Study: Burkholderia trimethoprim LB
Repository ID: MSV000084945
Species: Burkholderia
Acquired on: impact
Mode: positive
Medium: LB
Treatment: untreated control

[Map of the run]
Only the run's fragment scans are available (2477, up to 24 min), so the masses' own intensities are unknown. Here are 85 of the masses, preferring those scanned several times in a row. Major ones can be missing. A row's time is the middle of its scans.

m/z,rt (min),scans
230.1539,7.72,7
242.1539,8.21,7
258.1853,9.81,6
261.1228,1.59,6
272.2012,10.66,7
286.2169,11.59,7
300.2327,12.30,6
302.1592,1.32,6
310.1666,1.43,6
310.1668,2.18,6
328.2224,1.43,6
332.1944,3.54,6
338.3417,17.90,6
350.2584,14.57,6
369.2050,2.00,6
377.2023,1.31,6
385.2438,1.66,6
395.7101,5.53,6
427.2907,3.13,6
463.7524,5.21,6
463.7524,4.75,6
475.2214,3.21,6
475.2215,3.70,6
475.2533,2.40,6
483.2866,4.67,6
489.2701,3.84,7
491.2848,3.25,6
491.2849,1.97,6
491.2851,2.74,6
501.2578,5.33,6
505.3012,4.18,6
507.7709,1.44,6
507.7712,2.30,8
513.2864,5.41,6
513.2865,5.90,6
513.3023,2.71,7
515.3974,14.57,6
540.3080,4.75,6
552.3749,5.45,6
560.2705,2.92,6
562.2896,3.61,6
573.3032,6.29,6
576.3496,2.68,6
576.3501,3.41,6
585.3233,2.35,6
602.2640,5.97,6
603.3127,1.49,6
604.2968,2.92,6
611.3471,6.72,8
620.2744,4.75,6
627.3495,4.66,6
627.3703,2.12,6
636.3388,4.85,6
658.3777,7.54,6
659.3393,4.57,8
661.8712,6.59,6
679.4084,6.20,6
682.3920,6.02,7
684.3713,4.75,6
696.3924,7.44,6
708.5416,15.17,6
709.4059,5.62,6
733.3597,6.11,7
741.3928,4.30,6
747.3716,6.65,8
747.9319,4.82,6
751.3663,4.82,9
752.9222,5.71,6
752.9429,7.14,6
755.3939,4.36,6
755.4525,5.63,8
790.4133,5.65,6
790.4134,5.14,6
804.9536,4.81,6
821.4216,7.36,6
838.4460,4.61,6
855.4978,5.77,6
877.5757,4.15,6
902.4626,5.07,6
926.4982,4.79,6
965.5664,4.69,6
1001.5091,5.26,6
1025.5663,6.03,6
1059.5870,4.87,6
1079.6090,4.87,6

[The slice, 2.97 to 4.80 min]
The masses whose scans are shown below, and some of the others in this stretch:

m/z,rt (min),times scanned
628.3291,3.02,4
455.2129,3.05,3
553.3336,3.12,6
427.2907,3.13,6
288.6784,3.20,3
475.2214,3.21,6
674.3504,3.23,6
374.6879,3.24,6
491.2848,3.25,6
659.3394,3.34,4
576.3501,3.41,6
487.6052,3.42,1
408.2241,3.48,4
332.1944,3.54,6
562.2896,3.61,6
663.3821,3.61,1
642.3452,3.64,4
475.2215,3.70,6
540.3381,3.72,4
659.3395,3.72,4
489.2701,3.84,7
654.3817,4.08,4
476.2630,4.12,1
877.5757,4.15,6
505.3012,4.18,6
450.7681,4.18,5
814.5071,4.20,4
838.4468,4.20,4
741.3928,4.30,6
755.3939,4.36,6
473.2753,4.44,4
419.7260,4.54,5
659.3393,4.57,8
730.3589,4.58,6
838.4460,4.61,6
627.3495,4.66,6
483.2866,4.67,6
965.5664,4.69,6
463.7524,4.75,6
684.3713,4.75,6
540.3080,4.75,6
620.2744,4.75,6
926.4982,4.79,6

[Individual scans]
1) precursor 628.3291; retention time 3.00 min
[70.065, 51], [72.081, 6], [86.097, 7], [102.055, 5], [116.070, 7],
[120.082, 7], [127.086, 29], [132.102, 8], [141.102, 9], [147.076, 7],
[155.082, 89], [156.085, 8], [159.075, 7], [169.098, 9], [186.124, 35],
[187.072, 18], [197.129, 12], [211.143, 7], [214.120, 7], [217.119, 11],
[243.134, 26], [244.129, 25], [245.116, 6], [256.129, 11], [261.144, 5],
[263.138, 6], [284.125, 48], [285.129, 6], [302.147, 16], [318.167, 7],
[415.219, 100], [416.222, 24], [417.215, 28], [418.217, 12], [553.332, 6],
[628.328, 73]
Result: Ion C27H46N7O10+, likely [M+H]+ of C27H45N7O10; structure open. Likely class: Carboxylic acids and derivatives.
Peak assignments: 70.065 = C4H8N+ | 72.081 = C4H10N+ | 86.097 = C5H12N+ | 102.055 = C4H8NO2+ | 116.070 = C5H10NO2+ | 120.082 = C8H10N+ | 127.086 = C6H11N2O+ | 132.102 = C6H14NO2+ | 141.102 = C7H13N2O+ | 147.076 = C5H11N2O3+ | 155.082 = C7H11N2O2+ | 169.098 = C8H13N2O2+ | 186.124 = C8H16N3O2+ | 197.129 = C10H17N2O2+ | 211.143 = C11H19N2O2+ | 245.116 = C15H17O3+ | 256.129 = C11H18N3O4+ | 261.144 = C11H21N2O5+ | 302.147 = C11H20N5O5+ | 415.219 = C18H31N4O7+ | 553.332 = C26H45N6O7+ loss of CHNO3 | 628.328 = precursor

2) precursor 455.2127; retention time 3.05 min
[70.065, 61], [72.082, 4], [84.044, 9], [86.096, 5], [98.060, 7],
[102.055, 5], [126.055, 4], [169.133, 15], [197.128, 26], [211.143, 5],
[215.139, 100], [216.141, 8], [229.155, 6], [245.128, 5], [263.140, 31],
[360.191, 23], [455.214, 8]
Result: Ion C20H31N4O8+, likely [M+H]+ of C20H30N4O8; structure open.
Peak assignments: 70.065 = C4H8N+ | 72.082 = C4H10N+ | 84.044 = C4H6NO+ | 86.096 = C5H12N+ | 98.060 = C5H8NO+ | 102.055 = C4H8NO2+ | 126.055 = C6H8NO2+ | 169.133 = C9H17N2O+ | 197.128 = C10H17N2O2+ | 211.143 = C11H19N2O2+ | 215.139 = C10H19N2O3+ | 229.155 = C11H21N2O3+ | 245.128 = C14H17N2O2+ | 263.140 = C14H19N2O3+ | 360.191 = C19H26N3O4+ loss of CH5NO4 | 455.214 = precursor
Structure candidates for C20H30N4O8 [M+H]+, most likely first: CC(C)C(NC(=O)C1CCCN1C(=O)C(CCC(=O)O)NC(=O)C1CCC(=O)N1)C(=O)O (in silico) 15% | something else 85%

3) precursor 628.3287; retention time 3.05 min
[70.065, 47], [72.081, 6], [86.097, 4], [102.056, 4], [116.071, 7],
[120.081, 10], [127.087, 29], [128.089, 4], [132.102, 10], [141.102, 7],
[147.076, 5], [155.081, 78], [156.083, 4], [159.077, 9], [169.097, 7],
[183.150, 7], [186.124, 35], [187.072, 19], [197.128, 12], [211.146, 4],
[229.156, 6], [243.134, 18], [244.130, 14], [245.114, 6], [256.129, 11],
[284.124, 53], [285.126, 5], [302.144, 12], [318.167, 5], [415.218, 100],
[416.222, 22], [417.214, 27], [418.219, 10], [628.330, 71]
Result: Ion C27H46N7O10+, likely [M+H]+ of C27H45N7O10; structure open. Likely class: Carboxylic acids and derivatives.
Peak assignments: 70.065 = C4H8N+ | 72.081 = C4H10N+ | 86.097 = C5H12N+ | 102.056 = C4H8NO2+ | 116.071 = C5H10NO2+ | 120.081 = C8H10N+ | 127.087 = C6H11N2O+ | 132.102 = C6H14NO2+ | 141.102 = C7H13N2O+ | 147.076 = C5H11N2O3+ | 155.081 = C7H11N2O2+ | 159.077 = C6H11N2O3+ | 169.097 = C8H13N2O2+ | 186.124 = C8H16N3O2+ | 197.128 = C10H17N2O2+ | 302.144 = C10H24NO9+ | 415.218 = C18H31N4O7+ | 628.330 = precursor

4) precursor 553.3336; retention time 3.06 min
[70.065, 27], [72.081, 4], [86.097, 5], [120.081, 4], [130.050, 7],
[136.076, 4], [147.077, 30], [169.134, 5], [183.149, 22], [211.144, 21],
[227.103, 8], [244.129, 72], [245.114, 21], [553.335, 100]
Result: [M+H]+ of C26H44N6O7; a weak lead is CC(C)CC(N)C(=O)N1CCCC1C(=O)NC(C(=O)N1CCCC1C(=O)NC(CCC(N)=O)C(=O)O)C(C)C or something close to it.
Peak assignments: 70.065 = C4H8N+ | 72.081 = C4H10N+ | 86.097 = C5H12N+ | 120.081 = C8H10N+ | 130.050 = C5H8NO3+ | 136.076 = C8H10NO+ | 147.077 = C5H11N2O3+ | 169.134 = C9H17N2O+ | 211.144 = C11H19N2O2+ | 244.129 = C10H18N3O4+ | 553.335 = precursor

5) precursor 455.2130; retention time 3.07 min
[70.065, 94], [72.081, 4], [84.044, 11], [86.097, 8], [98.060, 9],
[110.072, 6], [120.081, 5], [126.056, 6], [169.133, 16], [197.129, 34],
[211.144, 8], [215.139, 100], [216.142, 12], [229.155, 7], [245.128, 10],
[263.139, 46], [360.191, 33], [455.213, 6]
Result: Ion C20H31N4O8+, likely [M+H]+ of C20H30N4O8; structure open.
Peak assignments: 70.065 = C4H8N+ | 72.081 = C4H10N+ | 84.044 = C4H6NO+ | 86.097 = C5H12N+ | 98.060 = C5H8NO+ | 110.072 = C5H8N3+ | 120.081 = C8H10N+ | 169.133 = C9H17N2O+ | 197.129 = C10H17N2O2+ | 211.144 = C11H19N2O2+ | 215.139 = C10H19N2O3+ | 229.155 = C11H21N2O3+ | 245.128 = C14H17N2O2+ | 263.139 = C14H19N2O3+ | 360.191 = C19H26N3O4+ loss of CH5NO4 | 455.213 = precursor
Structure candidates for C20H30N4O8 [M+H]+, most likely first: CC(C)C(NC(=O)C1CCCN1C(=O)C(CCC(=O)O)NC(=O)C1CCC(=O)N1)C(=O)O (in silico) 15% | something else 85%

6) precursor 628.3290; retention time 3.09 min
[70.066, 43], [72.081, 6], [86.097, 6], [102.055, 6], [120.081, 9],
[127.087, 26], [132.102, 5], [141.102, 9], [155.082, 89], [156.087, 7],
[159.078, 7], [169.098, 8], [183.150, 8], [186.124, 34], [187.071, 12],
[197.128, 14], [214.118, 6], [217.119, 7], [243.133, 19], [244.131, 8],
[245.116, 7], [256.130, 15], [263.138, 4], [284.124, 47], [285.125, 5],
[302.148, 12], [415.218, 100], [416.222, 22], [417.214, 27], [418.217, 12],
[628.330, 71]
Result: Ion C27H46N7O10+, likely [M+H]+ of C27H45N7O10; structure open. Likely class: Carboxylic acids and derivatives.
Peak assignments: 70.066 = C4H8N+ | 72.081 = C4H10N+ | 86.097 = C5H12N+ | 102.055 = C4H8NO2+ | 120.081 = C8H10N+ | 127.087 = C6H11N2O+ | 132.102 = C6H14NO2+ | 141.102 = C7H13N2O+ | 155.082 = C7H11N2O2+ | 169.098 = C8H13N2O2+ | 186.124 = C8H16N3O2+ | 187.071 = C7H11N2O4+ | 197.128 = C10H17N2O2+ | 214.118 = C9H16N3O3+ | 244.131 = C11H14N7+ | 245.116 = C11H13N6O+ | 263.138 = C14H19N2O3+ | 415.218 = C18H31N4O7+ | 628.330 = precursor

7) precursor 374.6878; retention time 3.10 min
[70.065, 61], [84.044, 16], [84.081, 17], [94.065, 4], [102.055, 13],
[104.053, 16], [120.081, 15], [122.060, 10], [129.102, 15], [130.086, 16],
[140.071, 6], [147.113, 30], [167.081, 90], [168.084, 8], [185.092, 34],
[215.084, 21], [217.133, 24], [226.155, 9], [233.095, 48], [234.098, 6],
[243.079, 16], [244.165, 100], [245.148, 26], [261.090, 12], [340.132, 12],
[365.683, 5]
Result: Fragments with one fitting formula: 147.113 C6H15N2O2+, 120.081 C8H10N+, 102.055 C4H8NO2+, 84.081 C5H10N+, 84.044 C4H6NO+, 70.065 C4H8N+. No confident formula. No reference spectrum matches.

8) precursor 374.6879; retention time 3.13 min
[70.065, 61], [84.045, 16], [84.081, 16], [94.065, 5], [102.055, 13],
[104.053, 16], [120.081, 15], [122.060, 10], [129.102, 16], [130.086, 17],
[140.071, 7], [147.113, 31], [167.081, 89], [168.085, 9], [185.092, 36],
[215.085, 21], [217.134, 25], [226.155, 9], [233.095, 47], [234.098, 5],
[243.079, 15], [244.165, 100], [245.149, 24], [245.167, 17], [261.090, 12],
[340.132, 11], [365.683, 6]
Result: Fragments with one fitting formula: 147.113 C6H15N2O2+, 140.071 C7H10NO2+, 129.102 C6H13N2O+, 122.060 C7H8NO+, 120.081 C8H10N+, 102.055 C4H8NO2+, 84.081 C5H10N+, 84.045 C4H6NO+, 70.065 C4H8N+. No confident formula. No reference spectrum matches.

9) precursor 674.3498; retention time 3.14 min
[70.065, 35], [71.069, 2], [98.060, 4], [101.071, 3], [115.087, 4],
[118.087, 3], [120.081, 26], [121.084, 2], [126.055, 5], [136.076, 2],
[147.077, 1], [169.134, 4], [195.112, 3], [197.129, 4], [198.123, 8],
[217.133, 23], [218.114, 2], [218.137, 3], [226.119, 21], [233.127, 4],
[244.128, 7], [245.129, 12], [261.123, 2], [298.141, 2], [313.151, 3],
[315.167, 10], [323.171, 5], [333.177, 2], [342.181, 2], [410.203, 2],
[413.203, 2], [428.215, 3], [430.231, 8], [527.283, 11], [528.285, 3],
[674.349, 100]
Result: Likely CC(C)C(NC(=O)C(CO)NC(=O)C(CCC(N)=O)NC(=O)C1CCCN1C(=O)C1CCCN1C(=O)C(N)Cc1ccccc1)C(=O)O or a close isomer (C32H47N7O9, [M+H]+). Likely class: Polypeptides.
Peak assignments: 70.065 = C4H8N+ | 98.060 = C5H8NO+ | 101.071 = C4H9N2O+ | 115.087 = C5H11N2O+ | 118.087 = C5H12NO2+ | 120.081 = C8H10N+ | 126.055 = C6H8NO2+ | 136.076 = C8H10NO+ | 147.077 = C5H11N2O3+ | 169.134 = C9H17N2O+ | 197.129 = C10H17N2O2+ | 198.123 = C9H16N3O2+ | 217.133 = C13H17N2O+ | 226.119 = C10H16N3O3+ | 244.128 = C10H18N3O4+ | 245.129 = C14H17N2O2+ | 261.123 = C14H17N2O3+ | 315.167 = C13H23N4O5+ | 333.177 = C13H25N4O6+ | 342.181 = C19H24N3O3+ | 410.203 = C18H28N5O6+ | 413.203 = C18H29N4O7+ | 428.215 = C18H30N5O7+ | 430.231 = C18H32N5O7+ | 527.283 = C23H39N6O8+ | 674.349 = precursor

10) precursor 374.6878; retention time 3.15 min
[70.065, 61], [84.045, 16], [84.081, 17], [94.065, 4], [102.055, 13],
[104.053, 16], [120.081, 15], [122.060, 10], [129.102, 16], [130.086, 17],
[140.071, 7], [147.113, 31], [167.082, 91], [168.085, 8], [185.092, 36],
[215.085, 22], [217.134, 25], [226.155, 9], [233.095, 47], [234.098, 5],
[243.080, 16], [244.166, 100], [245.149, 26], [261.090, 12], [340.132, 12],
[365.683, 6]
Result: Fragments with one fitting formula: 147.113 C6H15N2O2+, 140.071 C7H10NO2+, 130.086 C6H12NO2+, 129.102 C6H13N2O+, 122.060 C7H8NO+, 120.081 C8H10N+, 102.055 C4H8NO2+, 84.081 C5H10N+, 84.045 C4H6NO+, 70.065 C4H8N+. No confident formula. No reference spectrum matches.

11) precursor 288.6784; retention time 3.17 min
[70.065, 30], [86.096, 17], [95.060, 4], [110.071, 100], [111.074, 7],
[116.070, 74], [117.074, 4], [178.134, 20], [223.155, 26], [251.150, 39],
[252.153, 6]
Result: Fragments with one fitting formula: 86.096 C5H12N+, 70.065 C4H8N+. No confident formula. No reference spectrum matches.

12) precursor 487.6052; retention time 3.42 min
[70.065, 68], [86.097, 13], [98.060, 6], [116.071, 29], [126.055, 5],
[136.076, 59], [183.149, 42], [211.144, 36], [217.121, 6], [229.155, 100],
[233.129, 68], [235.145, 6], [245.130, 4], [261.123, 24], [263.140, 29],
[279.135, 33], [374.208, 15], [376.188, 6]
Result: Fragments with one fitting formula: 136.076 C8H10NO+, 116.071 C5H10NO2+, 98.060 C5H8NO+, 86.097 C5H12N+, 70.065 C4H8N+. No confident formula. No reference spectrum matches.

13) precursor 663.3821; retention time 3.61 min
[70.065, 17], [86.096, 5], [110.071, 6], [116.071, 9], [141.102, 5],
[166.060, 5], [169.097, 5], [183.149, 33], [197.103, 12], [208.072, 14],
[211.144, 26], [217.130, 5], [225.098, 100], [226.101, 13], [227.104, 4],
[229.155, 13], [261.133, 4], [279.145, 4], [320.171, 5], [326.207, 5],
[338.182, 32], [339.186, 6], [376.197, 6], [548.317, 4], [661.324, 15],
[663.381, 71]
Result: Fragments with one fitting formula: 116.071 C5H10NO2+, 110.071 C5H8N3+, 86.096 C5H12N+, 70.065 C4H8N+. No confident formula. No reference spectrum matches.

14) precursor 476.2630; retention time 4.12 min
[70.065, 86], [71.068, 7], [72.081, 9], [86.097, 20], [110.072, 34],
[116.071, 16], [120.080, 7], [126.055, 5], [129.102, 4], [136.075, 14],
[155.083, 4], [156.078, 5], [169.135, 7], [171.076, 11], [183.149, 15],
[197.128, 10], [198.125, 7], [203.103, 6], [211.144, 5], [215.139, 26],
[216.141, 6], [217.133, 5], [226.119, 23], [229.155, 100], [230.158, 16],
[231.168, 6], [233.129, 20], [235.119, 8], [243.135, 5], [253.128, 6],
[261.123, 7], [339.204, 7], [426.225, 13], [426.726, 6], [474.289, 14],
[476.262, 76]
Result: Ion formula probably C22H34N7O5+. This ion alone may not settle the call.
Peak assignments: 70.065 = C4H8N+ | 72.081 = C4H10N+ | 86.097 = C5H12N+ | 110.072 = C5H8N3+ | 116.071 = C5H10NO2+ | 120.080 = C8H10N+ | 126.055 = C6H8NO2+ | 129.102 = C6H13N2O+ | 136.075 = C8H10NO+ | 171.076 = C7H11N2O3+ | 197.128 = C10H17N2O2+ | 198.125 = C9H16N3O2+ | 203.103 = C8H15N2O4+ | 211.144 = C11H19N2O2+ | 215.139 = C10H19N2O3+ | 217.133 = C13H17N2O+ | 226.119 = C10H16N3O3+ | 229.155 = C11H21N2O3+ | 233.129 = C13H17N2O2+ | 235.119 = C11H15N4O2+ | 261.123 = C14H17N2O3+ | 339.204 = C16H27N4O4+ | 426.225 = C21H28N7O3+ | 476.262 = precursor

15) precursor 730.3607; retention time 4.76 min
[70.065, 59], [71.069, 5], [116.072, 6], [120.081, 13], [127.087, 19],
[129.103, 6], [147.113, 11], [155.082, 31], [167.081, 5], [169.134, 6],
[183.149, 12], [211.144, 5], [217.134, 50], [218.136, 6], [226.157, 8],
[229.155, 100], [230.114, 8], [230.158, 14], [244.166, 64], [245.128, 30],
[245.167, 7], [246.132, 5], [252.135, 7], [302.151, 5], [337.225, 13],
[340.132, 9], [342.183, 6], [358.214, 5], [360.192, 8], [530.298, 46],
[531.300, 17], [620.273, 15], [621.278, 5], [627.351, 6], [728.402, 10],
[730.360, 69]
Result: Ion C35H52N7O8S+, likely [M+H]+ of C35H51N7O8S; structure open.
Peak assignments: 70.065 = C4H8N+ | 120.081 = C8H10N+ | 127.087 = C6H11N2O+ | 129.103 = C6H13N2O+ | 147.113 = C6H15N2O2+ | 155.082 = C7H11N2O2+ | 167.081 = C8H11N2O2+ | 169.134 = C9H17N2O+ | 211.144 = C11H19N2O2+ | 217.134 = C13H17N2O+ | 229.155 = C11H21N2O3+ | 244.166 = C11H22N3O3+ | 245.128 = C14H17N2O2+ | 252.135 = C12H18N3O3+ | 620.273 = C29H42N5O8S+ | 730.360 = precursor

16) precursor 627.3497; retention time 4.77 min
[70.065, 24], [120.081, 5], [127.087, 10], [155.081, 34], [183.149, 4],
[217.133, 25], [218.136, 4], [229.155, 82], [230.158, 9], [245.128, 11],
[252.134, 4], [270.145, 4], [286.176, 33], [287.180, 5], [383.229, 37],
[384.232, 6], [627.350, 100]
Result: Likely Isoleucine, L-prolyl-phenylalanyl-prolylglycyl-prolyl-, CCC(C)C(NC(=O)C1CCCN1C(=O)CNC(=O)C1CCCN1C(=O)C(Cc1ccccc1)NC(=O)C1CCCN1)C(=O)O or a close isomer (C32H46N6O7, [M+H]+). Likely class: Polypeptides.
Peak assignments: 70.065 = C4H8N+ | 120.081 = C8H10N+ | 127.087 = C6H11N2O+ | 155.081 = C7H11N2O2+ | 217.133 = C13H17N2O+ | 229.155 = C11H21N2O3+ | 245.128 = C14H17N2O2+ | 252.134 = C12H18N3O3+ | 270.145 = C12H20N3O4+ | 286.176 = C13H24N3O4+ | 383.229 = C18H31N4O5+ | 627.350 = precursor

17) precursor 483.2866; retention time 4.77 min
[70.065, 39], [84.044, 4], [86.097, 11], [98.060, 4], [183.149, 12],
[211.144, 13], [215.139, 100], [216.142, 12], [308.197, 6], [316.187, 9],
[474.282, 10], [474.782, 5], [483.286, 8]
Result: Fragments with one fitting formula: 86.097 C5H12N+, 70.065 C4H8N+. No confident formula. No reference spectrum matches.

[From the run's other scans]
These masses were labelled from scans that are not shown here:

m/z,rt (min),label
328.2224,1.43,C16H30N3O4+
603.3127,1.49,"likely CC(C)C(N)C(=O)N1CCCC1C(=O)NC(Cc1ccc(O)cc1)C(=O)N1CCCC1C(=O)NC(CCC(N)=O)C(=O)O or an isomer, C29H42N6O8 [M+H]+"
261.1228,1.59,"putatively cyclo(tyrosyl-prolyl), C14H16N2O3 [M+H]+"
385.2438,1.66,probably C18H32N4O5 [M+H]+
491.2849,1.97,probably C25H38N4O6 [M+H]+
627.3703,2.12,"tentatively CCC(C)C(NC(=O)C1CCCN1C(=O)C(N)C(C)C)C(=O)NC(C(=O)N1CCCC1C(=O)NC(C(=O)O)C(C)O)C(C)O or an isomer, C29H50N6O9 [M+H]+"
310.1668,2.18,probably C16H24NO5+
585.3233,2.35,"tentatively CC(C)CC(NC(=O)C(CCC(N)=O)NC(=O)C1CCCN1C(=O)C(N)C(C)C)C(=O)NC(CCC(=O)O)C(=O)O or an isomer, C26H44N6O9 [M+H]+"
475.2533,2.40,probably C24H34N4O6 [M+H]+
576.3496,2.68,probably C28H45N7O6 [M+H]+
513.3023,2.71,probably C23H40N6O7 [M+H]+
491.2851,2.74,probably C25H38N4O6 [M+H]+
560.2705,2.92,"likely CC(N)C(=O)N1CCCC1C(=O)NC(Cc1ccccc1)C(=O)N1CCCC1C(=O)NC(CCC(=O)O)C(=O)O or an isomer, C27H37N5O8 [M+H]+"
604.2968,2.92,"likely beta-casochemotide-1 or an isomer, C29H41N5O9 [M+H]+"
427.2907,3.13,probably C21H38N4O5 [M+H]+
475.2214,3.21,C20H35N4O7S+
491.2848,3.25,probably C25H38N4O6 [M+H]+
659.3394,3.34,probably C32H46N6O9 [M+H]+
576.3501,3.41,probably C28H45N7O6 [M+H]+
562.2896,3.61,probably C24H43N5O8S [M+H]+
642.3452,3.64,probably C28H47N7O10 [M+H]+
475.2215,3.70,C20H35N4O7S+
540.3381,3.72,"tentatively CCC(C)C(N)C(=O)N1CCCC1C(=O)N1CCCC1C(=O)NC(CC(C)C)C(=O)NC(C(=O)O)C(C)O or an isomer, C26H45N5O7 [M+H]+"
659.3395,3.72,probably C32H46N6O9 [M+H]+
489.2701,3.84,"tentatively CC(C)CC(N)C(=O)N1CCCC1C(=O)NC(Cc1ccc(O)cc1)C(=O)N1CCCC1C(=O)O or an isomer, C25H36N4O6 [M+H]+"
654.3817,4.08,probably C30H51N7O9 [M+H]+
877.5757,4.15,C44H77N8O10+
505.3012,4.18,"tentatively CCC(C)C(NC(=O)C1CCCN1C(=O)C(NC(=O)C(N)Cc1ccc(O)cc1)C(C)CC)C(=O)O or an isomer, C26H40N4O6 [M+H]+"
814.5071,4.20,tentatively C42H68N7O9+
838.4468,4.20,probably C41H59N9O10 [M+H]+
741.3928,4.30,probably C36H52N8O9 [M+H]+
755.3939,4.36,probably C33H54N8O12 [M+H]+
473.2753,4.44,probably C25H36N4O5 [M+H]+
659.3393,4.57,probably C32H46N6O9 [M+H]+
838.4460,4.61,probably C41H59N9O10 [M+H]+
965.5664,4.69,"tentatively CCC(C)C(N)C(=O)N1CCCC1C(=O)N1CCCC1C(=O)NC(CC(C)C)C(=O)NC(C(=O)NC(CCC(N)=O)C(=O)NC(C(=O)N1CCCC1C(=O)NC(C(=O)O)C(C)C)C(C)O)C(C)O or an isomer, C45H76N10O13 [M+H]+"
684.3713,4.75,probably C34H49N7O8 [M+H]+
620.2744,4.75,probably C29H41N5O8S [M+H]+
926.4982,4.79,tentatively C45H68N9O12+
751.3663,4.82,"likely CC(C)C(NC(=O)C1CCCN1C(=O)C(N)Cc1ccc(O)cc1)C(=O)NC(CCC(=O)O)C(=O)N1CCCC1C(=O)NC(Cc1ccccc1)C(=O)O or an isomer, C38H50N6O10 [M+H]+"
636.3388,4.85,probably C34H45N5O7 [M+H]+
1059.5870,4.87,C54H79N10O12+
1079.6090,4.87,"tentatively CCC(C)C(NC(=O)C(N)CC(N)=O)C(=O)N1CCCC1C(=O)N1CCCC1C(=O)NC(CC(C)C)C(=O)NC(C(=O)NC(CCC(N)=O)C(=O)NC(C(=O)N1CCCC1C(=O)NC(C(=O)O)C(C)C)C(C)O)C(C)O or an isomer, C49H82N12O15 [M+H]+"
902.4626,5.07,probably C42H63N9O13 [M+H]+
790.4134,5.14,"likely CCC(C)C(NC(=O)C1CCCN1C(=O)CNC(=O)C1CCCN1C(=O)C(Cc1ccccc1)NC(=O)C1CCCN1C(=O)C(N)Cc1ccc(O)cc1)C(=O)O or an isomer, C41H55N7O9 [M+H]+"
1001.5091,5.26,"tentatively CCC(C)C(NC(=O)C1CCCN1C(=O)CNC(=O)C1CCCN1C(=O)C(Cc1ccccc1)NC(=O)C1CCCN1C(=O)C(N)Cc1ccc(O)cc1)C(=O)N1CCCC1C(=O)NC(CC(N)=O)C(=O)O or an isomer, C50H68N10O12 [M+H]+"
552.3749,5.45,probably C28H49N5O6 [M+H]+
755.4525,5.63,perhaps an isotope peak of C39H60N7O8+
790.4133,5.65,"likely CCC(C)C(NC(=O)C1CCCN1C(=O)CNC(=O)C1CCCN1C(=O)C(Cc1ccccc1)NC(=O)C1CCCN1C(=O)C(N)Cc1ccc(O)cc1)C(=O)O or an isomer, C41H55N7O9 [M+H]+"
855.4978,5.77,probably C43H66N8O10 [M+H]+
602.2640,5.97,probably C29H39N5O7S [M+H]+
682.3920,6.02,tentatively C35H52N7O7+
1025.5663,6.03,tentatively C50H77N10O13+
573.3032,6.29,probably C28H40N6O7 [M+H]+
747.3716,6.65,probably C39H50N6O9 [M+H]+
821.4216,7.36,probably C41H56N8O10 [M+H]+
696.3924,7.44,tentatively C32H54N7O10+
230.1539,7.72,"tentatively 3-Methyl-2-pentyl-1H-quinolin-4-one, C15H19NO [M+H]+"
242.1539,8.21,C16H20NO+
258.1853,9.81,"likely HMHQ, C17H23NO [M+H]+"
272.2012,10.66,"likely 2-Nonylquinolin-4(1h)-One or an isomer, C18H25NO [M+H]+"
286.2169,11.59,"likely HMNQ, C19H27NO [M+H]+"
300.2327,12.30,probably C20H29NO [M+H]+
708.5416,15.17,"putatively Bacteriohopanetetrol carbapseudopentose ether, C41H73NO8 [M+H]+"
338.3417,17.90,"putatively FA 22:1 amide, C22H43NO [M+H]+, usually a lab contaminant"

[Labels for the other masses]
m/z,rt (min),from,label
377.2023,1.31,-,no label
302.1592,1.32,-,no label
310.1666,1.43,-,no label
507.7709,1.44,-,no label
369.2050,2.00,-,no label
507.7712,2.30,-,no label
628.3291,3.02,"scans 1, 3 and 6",probably C27H45N7O10 [M+H]+
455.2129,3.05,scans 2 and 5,probably C20H30N4O8 [M+H]+
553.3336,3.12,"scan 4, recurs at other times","tentatively CC(C)CC(N)C(=O)N1CCCC1C(=O)NC(C(=O)N1CCCC1C(=O)NC(CCC(N)=O)C(=O)O)C(C)C or an isomer, C26H44N6O7 [M+H]+ (perhaps background, or a peak's tail)"
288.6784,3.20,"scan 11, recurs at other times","no label (perhaps background, or a peak's tail)"
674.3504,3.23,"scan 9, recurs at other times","likely CC(C)C(NC(=O)C(CO)NC(=O)C(CCC(N)=O)NC(=O)C1CCCN1C(=O)C1CCCN1C(=O)C(N)Cc1ccccc1)C(=O)O or an isomer, C32H47N7O9 [M+H]+ (perhaps background, or a peak's tail)"
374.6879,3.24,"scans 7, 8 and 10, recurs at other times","no label (perhaps background, or a peak's tail)"
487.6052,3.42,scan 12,no label
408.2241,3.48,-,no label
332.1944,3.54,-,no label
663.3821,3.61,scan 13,no label
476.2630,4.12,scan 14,tentatively C22H34N7O5+
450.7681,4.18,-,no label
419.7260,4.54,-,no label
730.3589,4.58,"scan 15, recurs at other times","probably C35H51N7O8S [M+H]+ (perhaps background, or a peak's tail)"
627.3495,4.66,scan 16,"likely Isoleucine, L-prolyl-phenylalanyl-prolylglycyl-prolyl- or an isomer, C32H46N6O7 [M+H]+"
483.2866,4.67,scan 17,no label
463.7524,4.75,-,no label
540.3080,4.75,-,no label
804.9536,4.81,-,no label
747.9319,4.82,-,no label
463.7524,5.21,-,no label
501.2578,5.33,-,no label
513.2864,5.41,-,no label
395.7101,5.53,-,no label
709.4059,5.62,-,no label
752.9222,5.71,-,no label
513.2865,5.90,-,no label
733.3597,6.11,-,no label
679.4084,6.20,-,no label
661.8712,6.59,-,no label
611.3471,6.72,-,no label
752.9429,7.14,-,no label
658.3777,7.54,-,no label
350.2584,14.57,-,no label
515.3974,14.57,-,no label